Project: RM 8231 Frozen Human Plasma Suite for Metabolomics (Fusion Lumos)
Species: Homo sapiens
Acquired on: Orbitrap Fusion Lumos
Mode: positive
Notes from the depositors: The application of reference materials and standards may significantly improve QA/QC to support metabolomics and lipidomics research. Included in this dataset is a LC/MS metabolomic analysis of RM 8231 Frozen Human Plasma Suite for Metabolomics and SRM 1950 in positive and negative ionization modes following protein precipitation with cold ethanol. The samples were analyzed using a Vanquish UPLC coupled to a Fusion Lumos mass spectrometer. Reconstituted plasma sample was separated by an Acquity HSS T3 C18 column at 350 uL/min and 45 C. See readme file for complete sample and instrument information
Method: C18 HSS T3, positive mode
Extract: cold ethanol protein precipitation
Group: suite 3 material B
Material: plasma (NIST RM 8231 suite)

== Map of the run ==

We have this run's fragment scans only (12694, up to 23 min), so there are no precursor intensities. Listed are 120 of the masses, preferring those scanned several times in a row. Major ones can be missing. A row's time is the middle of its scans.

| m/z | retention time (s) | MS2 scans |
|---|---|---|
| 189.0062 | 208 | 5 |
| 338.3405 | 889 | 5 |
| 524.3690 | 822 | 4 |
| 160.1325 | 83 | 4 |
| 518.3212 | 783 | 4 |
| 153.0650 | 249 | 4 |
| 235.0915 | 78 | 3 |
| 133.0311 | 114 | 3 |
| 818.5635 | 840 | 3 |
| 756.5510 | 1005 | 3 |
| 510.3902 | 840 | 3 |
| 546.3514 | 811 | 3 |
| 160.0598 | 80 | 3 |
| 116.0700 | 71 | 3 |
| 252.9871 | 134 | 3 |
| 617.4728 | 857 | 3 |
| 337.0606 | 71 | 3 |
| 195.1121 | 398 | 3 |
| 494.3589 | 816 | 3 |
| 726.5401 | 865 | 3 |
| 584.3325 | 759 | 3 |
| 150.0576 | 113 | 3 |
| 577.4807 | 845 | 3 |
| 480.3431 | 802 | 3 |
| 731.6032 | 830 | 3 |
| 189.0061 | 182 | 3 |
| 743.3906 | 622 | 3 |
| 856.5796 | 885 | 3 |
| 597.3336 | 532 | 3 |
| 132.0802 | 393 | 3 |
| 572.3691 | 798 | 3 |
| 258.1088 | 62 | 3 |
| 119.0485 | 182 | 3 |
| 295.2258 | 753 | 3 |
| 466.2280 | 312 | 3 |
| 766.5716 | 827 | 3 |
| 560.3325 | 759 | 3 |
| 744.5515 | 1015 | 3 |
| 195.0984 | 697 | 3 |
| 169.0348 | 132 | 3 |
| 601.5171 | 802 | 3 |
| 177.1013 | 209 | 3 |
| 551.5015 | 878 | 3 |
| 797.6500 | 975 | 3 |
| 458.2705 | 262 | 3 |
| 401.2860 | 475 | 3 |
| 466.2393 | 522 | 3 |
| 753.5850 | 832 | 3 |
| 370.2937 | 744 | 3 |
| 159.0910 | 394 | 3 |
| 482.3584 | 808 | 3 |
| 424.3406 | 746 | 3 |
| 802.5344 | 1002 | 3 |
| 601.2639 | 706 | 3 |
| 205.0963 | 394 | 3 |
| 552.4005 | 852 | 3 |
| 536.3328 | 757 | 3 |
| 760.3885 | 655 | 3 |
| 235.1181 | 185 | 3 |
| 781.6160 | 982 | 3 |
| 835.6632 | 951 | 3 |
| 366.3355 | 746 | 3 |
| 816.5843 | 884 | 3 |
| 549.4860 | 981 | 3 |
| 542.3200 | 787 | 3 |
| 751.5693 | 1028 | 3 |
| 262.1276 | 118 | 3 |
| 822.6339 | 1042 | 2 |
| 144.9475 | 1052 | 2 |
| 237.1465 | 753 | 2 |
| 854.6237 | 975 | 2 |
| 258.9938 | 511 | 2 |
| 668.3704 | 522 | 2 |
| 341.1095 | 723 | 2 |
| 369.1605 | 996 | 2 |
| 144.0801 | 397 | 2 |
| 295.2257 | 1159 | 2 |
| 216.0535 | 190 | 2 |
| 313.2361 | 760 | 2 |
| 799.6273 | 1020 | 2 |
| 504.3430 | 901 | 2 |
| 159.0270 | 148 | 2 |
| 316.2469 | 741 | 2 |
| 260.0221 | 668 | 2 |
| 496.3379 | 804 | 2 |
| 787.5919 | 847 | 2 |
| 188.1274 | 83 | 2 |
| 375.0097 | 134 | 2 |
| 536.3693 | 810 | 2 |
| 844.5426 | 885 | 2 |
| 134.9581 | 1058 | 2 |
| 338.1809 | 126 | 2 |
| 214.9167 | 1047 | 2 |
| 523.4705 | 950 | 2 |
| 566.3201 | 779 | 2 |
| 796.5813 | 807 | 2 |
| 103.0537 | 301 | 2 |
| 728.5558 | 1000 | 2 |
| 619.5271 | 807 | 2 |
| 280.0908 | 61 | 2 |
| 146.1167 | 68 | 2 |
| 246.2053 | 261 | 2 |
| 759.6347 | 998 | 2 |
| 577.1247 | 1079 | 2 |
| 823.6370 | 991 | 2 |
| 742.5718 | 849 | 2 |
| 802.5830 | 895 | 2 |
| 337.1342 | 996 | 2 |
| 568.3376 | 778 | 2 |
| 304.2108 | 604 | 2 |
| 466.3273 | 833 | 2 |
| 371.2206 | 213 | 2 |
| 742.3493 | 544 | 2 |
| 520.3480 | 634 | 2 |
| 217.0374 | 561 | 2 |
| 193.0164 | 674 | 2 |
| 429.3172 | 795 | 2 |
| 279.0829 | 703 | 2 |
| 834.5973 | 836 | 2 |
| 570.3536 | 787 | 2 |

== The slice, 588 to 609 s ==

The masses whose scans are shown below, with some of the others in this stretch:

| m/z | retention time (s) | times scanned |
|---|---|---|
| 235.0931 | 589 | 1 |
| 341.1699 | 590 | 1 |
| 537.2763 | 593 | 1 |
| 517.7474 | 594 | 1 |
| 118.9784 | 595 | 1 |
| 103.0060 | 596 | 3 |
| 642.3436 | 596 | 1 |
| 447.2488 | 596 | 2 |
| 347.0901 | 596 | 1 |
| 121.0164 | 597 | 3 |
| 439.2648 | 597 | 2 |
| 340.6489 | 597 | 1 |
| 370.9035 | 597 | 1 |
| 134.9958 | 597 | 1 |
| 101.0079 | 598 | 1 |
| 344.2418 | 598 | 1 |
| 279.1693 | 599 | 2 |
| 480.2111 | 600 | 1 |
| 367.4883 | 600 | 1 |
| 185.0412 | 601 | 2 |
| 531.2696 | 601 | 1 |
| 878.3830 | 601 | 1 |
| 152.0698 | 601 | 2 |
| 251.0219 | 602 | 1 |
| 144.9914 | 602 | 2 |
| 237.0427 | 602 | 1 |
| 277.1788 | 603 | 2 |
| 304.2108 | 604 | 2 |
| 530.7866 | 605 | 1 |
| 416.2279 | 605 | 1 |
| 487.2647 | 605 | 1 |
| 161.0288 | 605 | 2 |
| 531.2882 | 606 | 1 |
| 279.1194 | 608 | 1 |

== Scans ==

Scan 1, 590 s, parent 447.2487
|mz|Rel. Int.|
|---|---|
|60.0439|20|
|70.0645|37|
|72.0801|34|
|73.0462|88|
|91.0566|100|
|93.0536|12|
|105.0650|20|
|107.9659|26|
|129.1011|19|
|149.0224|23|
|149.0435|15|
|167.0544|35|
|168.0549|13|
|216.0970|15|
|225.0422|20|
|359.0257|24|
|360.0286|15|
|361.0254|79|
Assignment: Low-mass fragments fit 149.0435 C5H9O5+, 129.1011 C6H13N2O+, 105.0650 C3H9N2O2+, 93.0536 C3H9O3+, 72.0801 C4H10N+, 70.0645 C4H8N+, 60.0439 C2H6NO+.

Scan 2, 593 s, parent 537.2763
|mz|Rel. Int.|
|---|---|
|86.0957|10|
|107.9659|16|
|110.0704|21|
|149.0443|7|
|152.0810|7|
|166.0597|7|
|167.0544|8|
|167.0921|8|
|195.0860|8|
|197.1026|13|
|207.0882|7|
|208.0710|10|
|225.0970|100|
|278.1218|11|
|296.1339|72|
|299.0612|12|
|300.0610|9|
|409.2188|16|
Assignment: Low-mass fragments fit 152.0810 C7H10N3O+, 149.0443 C6H5N4O+, 110.0704 C5H8N3+, 86.0957 C5H12N+.

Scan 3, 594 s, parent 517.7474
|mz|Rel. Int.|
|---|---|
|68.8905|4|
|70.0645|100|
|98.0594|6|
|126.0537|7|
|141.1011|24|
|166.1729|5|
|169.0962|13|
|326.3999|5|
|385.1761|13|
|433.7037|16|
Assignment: Low-mass fragments fit 169.0962 C8H13N2O2+, 141.1011 C7H13N2O+, 126.0537 C6H8NO2+, 98.0594 C5H8NO+, 70.0645 C4H8N+.

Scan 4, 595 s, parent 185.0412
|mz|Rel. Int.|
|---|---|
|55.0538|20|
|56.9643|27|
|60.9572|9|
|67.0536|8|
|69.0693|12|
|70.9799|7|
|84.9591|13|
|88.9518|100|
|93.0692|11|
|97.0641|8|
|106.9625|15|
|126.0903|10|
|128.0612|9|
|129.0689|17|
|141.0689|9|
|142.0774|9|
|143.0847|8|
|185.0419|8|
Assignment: Ion formula probably C6H10NaO5+. This spectrum alone may not be enough to confirm it. Much of the strong signal is not assigned to this ion.

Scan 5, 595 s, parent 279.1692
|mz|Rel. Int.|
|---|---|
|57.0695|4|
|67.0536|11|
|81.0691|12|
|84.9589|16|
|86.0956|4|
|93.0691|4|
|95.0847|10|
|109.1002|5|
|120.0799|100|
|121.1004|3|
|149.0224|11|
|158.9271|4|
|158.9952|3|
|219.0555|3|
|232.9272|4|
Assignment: Ion C15H23N2O3+, likely [M+H]+ of C15H22N2O3; structure open. Confidence 0.89. Likely class: Carboxylic acids and derivatives.
Peak assignments:
149.0224: C8H5O3+ (loss of C7H18N2)
120.0799: C8H10N+ (loss of C7H13NO3)
109.1002: C8H13+ (loss of C7H10N2O3)
95.0847: C7H11+ (loss of C8H12N2O3)
86.0956: C5H12N+ (loss of C10H11NO3)
81.0691: C6H9+ (loss of C9H14N2O3)
67.0536: C5H7+
57.0695: C4H9+

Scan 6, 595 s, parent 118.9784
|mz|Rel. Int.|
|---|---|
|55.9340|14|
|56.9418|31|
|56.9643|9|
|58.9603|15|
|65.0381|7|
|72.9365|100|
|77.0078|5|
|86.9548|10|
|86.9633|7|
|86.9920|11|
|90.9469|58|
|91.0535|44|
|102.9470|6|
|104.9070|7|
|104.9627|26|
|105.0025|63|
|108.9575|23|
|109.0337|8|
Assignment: Reads as iron adduct ion (FeC2H7O2+). Confidence 0.97.

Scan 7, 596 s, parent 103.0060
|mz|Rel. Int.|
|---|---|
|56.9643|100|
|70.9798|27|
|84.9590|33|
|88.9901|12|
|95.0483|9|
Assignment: Likely inorganic or metal-containing ion. Confidence 0.80.

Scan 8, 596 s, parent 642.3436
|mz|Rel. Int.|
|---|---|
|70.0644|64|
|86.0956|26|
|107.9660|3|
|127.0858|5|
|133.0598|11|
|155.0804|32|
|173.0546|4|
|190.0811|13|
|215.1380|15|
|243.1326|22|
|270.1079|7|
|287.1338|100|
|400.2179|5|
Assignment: Ion C28H48N7O10+, likely [M+H]+ of C28H47N7O10; structure open. Confidence 0.96.
Peak assignments:
287.1338: C11H19N4O5+
270.1079: C12H12N7O+
215.1380: C10H19N2O3+
190.0811: C6H12N3O4+
155.0804: C7H11N2O2+
133.0598: C4H9N2O3+
127.0858: C6H11N2O+
86.0956: C5H12N+
70.0644: C4H8N+

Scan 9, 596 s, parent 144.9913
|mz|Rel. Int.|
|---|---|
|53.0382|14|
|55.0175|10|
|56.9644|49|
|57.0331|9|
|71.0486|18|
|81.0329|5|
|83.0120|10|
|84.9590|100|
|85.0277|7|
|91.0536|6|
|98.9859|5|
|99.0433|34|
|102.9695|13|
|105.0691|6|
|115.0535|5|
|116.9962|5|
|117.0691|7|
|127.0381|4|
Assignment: Low-mass fragments fit 83.0120 C4H3O2+.

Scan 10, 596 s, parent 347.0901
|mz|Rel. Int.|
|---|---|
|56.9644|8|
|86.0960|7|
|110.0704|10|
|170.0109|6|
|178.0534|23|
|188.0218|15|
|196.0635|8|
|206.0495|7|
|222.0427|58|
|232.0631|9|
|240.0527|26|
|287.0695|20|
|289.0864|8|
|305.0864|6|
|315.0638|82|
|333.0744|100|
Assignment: Likely metal adduct ion. Confidence 0.51.

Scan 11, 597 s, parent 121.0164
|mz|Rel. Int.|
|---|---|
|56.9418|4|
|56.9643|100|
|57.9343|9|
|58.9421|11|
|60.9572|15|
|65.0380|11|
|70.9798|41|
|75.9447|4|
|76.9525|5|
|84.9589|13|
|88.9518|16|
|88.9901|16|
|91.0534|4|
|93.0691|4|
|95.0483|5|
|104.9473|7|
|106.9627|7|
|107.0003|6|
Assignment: Reads as calcium adduct ion (CaC2H9O3+). Confidence 0.84.

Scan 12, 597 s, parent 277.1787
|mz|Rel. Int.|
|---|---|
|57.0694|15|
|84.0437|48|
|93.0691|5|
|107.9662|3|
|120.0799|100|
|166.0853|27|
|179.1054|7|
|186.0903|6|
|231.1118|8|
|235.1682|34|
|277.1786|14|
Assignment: Neutral losses: C2H2O to 235.1682. Low-mass fragments fit 84.0437 C4H6NO+, 57.0694 C4H9+.

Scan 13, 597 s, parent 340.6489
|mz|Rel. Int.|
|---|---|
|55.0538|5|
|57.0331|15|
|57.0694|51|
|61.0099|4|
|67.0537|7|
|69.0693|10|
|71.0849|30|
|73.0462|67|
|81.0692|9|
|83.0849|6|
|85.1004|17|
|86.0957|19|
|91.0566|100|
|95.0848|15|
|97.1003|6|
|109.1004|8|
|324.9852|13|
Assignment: Low-mass fragments fit 109.1004 C8H13+, 97.1003 C7H13+, 95.0848 C7H11+, 86.0957 C5H12N+, 85.1004 C6H13+, 83.0849 C6H11+, 81.0692 C6H9+, 71.0849 C5H11+, 69.0693 C5H9+, 67.0537 C5H7+, 57.0694 C4H9+, 57.0331 C3H5O+.

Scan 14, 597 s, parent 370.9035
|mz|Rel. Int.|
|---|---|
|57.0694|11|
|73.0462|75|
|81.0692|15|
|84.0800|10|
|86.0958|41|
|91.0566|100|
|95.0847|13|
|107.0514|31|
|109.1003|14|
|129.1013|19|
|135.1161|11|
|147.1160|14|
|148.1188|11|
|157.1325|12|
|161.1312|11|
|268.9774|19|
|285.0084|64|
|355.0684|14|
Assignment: Low-mass fragments fit 161.1312 C12H17+, 157.1325 C8H17N2O+, 147.1160 C11H15+, 135.1161 C10H15+, 129.1013 C6H13N2O+, 109.1003 C8H13+, 95.0847 C7H11+, 86.0958 C5H12N+, 84.0800 C5H10N+, 81.0692 C6H9+, 57.0694 C4H9+.

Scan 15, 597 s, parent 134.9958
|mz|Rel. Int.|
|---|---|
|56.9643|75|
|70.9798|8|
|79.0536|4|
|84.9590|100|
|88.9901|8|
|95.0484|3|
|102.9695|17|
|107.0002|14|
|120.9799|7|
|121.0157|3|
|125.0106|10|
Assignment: Reads as calcium adduct ion (CaC2H7O4+). Confidence 0.78.

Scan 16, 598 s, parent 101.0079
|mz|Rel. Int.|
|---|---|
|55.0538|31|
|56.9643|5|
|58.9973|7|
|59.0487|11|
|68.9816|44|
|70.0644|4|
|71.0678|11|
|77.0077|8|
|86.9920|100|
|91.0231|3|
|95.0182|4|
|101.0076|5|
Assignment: Reads as magnesium adduct ion (MgC2H5O3+). Confidence 0.97.

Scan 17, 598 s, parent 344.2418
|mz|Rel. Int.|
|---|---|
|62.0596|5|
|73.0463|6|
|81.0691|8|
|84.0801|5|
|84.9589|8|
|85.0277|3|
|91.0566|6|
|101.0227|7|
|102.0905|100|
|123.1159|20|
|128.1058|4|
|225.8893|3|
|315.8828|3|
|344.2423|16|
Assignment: Ion C18H34NO5+, likely [M+H]+ of C18H33NO5; structure open. Confidence 0.95.
Peak assignments:
344.2423: precursor
128.1058: C7H14NO+
123.1159: C9H15+
102.0905: C5H12NO+
101.0227: C4H5O3+
84.0801: C5H10N+
81.0691: C6H9+
62.0596: C2H8NO+

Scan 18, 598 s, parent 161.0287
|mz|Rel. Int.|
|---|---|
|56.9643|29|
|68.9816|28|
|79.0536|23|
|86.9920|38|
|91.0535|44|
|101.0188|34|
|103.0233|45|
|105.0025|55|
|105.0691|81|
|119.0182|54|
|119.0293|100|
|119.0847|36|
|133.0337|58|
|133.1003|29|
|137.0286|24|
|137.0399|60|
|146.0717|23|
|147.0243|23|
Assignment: Neutral losses: CO to 133.0337, C2H2O to 119.0182.

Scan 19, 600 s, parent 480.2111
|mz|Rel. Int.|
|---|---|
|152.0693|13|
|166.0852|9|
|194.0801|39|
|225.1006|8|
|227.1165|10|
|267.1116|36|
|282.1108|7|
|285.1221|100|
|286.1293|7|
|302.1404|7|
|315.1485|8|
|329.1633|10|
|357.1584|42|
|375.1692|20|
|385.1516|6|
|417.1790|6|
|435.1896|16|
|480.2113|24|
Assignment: Ion C26H30N3O6+, likely [M+H]+ of C26H29N3O6; structure open. Confidence 0.94. Likely class: Tetrapyrroles and derivatives.
Peak assignments:
480.2113: precursor
435.1896: C25H27N2O5+ (loss of CH3NO)
417.1790: C25H25N2O4+ (loss of CH5NO2)
385.1516: C24H21N2O3+
357.1584: C23H21N2O2+ (loss of C3H9NO4)
329.1633: C22H21N2O+ (loss of C4H9NO5)
285.1221: C16H17N2O3+ (loss of C10H13NO3)
282.1108: C17H16NO3+ (loss of C9H14N2O3)
267.1116: C16H15N2O2+
227.1165: C14H15N2O+
225.1006: C14H13N2O+
194.0801: C10H12NO3+
166.0852: C9H12NO2+
152.0693: C8H10NO2+
Ranked candidates for C26H29N3O6 [M+H]+:
C=CC1=C(C)C(=Cc2[nH]c(Cc3[nH]c(C=O)c(C)c3CCC(=O)O)c(CCC(=O)O)c2C)NC1=O 0.11
C=CC1=C(C)C(=O)NC1=Cc1[nH]c(Cc2[nH]c(C=O)c(C)c2CCC(=O)O)c(CCC(=O)O)c1C 0.09
something else 0.80

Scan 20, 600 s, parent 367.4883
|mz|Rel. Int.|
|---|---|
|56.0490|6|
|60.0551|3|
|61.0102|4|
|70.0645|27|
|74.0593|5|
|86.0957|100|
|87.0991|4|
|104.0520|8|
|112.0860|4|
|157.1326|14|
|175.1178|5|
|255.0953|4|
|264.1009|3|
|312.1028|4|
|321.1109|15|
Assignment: Low-mass fragments fit 157.1326 C8H17N2O+, 86.0957 C5H12N+, 70.0645 C4H8N+, 56.0490 C3H6N+.

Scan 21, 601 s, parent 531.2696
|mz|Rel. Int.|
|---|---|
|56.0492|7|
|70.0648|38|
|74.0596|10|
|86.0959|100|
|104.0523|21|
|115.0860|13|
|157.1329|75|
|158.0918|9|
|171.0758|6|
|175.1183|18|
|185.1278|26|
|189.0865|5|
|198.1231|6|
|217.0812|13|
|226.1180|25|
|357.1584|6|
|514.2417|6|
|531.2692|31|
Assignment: Low-mass fragments fit 158.0918 C6H12N3O2+, 157.1329 C8H17N2O+, 115.0860 C5H11N2O+, 86.0959 C5H12N+, 74.0596 C3H8NO+, 70.0648 C4H8N+, 56.0492 C3H6N+.

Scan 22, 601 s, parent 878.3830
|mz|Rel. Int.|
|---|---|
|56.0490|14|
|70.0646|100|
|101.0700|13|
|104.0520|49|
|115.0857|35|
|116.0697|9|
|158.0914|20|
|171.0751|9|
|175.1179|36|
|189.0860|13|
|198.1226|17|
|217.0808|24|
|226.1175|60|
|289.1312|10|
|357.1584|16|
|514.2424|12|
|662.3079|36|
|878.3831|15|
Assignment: Low-mass fragments fit 171.0751 C7H11N2O3+, 158.0914 C6H12N3O2+, 116.0697 C5H10NO2+, 115.0857 C5H11N2O+, 101.0700 C4H9N2O+, 70.0646 C4H8N+, 56.0490 C3H6N+.

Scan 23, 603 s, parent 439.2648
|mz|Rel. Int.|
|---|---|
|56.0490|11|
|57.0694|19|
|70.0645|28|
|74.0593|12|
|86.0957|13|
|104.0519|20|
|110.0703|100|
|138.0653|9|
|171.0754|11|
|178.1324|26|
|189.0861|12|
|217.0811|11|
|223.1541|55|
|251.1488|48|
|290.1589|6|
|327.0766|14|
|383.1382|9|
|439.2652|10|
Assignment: Ion C20H35N6O5+, likely [M+H]+ of C20H34N6O5; structure open. Confidence 0.90. Likely class: Polypeptides. A better scan would help confirm this.
Peak assignments:
439.2652: precursor
290.1589: C14H20N5O2+ (loss of C6H15NO3)
251.1488: C12H19N4O2+ (loss of C8H16N2O3)
223.1541: C11H19N4O+
178.1324: C10H16N3+
171.0754: C7H11N2O3+
138.0653: C6H8N3O+
110.0703: C5H8N3+
86.0957: C5H12N+
74.0593: C3H8NO+
70.0645: C4H8N+
57.0694: C4H9+
56.0490: C3H6N+

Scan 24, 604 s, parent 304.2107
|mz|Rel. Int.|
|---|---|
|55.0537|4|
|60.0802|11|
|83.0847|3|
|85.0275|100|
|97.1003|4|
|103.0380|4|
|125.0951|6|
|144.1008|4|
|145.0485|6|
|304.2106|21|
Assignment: Lipid: CAR 8:0;O (C15H29NO5, [M+H]+).
Peak assignments:
304.2106: precursor
145.0485: C6H9O4+ (loss of C9H21NO)
144.1008: C7H14NO2+ (loss of C8H16O3)
125.0951: C8H13O+ (loss of C7H17NO4)
103.0380: C4H7O3+
97.1003: C7H13+
85.0275: C4H5O2+
60.0802: C3H10N+

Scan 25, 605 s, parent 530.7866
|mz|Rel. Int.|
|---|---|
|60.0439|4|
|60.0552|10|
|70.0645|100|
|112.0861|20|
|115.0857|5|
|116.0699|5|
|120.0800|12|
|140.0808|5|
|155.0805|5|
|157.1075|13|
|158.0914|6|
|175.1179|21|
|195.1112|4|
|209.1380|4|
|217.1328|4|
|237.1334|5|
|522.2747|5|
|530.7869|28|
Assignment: Low-mass fragments fit 158.0914 C6H12N3O2+, 157.1075 C6H13N4O+, 155.0805 C7H11N2O2+, 120.0800 C8H10N+, 115.0857 C5H11N2O+, 112.0861 C5H10N3+, 70.0645 C4H8N+.

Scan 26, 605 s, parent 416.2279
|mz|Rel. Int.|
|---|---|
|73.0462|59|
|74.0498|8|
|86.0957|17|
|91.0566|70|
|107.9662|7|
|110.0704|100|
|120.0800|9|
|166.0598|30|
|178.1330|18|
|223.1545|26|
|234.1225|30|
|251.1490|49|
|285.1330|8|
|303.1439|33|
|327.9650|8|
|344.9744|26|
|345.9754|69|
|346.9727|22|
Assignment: Tentatively CCC(C)C(N)C(=O)NC(Cc1cnc[nH]1)C(=O)NC(Cc1ccccc1)C(=O)O or a related isomer (C21H29N5O4, [M+H]+). Confidence 0.52. Likely class: Polypeptides.
Peak assignments:
303.1439: C15H19N4O3+ (loss of C6H11NO)
285.1330: C15H17N4O2+ (loss of C6H13NO2)
251.1490: C12H19N4O2+ (loss of C9H11NO2)
234.1225: C12H16N3O2+ (loss of C9H14N2O2)
223.1545: C11H19N4O+ (loss of C10H11NO3)
178.1330: C10H16N3+
166.0598: C7H8N3O2+
120.0800: C8H10N+
110.0704: C5H8N3+
86.0957: C5H12N+

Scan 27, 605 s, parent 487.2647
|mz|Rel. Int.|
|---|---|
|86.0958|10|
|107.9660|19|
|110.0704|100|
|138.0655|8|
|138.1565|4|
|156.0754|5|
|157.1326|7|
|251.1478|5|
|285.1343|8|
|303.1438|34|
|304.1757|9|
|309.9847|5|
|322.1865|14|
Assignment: Ion C24H35N6O5+, likely [M+H]+ of C24H34N6O5; structure open. Confidence 1.00. Likely class: Polypeptides.
Peak assignments:
322.1865: C17H26N2O4+•
303.1438: C15H19N4O3+ (loss of C9H16N2O2)
251.1478: C12H19N4O2+
157.1326: C8H17N2O+
156.0754: C6H10N3O2+
138.0655: C6H8N3O+
110.0704: C5H8N3+
86.0958: C5H12N+
Ranked candidates for C24H34N6O5 [M+H]+:
CC(C)CC(NC(=O)C(C)N)C(=O)NC(Cc1cnc[nH]1)C(=O)NC(Cc1ccccc1)C(=O)O (in silico) 0.09
CCC(C)C(NC(=O)C(C)N)C(=O)NC(Cc1cnc[nH]1)C(=O)NC(Cc1ccccc1)C(=O)O (in silico) 0.07
something else 0.84

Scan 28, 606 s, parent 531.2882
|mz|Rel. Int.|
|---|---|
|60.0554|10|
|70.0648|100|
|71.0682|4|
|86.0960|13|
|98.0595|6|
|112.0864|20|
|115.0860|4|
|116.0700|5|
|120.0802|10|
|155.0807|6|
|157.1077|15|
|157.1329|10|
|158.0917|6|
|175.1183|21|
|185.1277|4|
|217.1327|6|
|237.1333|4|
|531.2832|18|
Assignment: Low-mass fragments fit 158.0917 C6H12N3O2+, 157.1329 C8H17N2O+, 157.1077 C6H13N4O+, 155.0807 C7H11N2O2+, 120.0802 C8H10N+, 112.0864 C5H10N3+, 98.0595 C5H8NO+, 86.0960 C5H12N+, 70.0648 C4H8N+.

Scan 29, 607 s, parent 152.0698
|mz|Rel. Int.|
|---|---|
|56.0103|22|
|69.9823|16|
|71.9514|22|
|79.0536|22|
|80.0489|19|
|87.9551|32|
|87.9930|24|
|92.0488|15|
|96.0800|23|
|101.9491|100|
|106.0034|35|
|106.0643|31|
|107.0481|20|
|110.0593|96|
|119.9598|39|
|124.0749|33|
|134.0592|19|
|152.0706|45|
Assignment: Neutral losses: CO to 124.0749, C2H2O to 110.0593, CH3NO to 107.0481, CH2O2 to 106.0643. Low-mass fragments fit 124.0749 C7H10NO+, 110.0593 C6H8NO+, 107.0481 C7H7O+, 106.0643 C7H8N+, 96.0800 C6H10N+, 92.0488 C6H6N+, 80.0489 C5H6N+, 79.0536 C6H7+.

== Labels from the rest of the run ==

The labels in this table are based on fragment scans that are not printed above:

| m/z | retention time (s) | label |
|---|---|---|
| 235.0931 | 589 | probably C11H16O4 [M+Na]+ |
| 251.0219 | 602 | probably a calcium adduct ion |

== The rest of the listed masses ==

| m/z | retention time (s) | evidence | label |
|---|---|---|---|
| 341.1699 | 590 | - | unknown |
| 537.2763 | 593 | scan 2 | unknown |
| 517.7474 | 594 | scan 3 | unknown |
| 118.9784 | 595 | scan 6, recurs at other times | probably an iron adduct ion (perhaps background, or a peak's tail) |
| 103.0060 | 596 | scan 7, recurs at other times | probably an inorganic or metal-containing ion (perhaps background, or a peak's tail) |
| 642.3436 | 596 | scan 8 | probably C28H47N7O10 [M+H]+ |
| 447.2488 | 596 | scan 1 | unknown |
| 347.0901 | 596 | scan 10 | probably a metal adduct ion |
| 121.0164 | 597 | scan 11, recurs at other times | probably a calcium adduct ion (perhaps background, or a peak's tail) |
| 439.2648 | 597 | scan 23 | probably C20H34N6O5 [M+H]+ |
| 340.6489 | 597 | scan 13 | unknown |
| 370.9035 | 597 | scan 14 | unknown |
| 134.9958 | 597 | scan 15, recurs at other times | probably a calcium adduct ion (perhaps background, or a peak's tail) |
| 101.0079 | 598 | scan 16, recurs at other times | probably a magnesium adduct ion (perhaps background, or a peak's tail) |
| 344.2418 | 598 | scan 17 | probably C18H33NO5 [M+H]+ |
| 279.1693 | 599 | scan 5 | probably C15H22N2O3 [M+H]+ |
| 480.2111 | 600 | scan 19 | probably C26H29N3O6 [M+H]+ |
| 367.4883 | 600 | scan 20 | unknown |
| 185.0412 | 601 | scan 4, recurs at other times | tentatively C6H10NaO5+ (the spectrum may be mixed) (perhaps background, or a peak's tail) |
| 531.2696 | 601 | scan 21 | unknown |
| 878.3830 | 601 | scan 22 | unknown |
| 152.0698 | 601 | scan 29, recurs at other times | unknown (perhaps background, or a peak's tail) |
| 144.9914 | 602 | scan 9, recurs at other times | unknown (perhaps background, or a peak's tail) |
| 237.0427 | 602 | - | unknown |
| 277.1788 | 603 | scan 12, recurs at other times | unknown (perhaps background, or a peak's tail) |
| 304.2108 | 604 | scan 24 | CAR 8:0;O, C15H29NO5 [M+H]+ |
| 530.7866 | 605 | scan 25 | unknown |
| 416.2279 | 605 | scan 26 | tentatively CCC(C)C(N)C(=O)NC(Cc1cnc[nH]1)C(=O)NC(Cc1ccccc1)C(=O)O or an isomer, C21H29N5O4 [M+H]+ |
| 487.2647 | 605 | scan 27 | probably C24H34N6O5 [M+H]+ |
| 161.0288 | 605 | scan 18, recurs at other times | unknown (perhaps background, or a peak's tail) |
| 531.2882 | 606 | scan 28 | unknown |
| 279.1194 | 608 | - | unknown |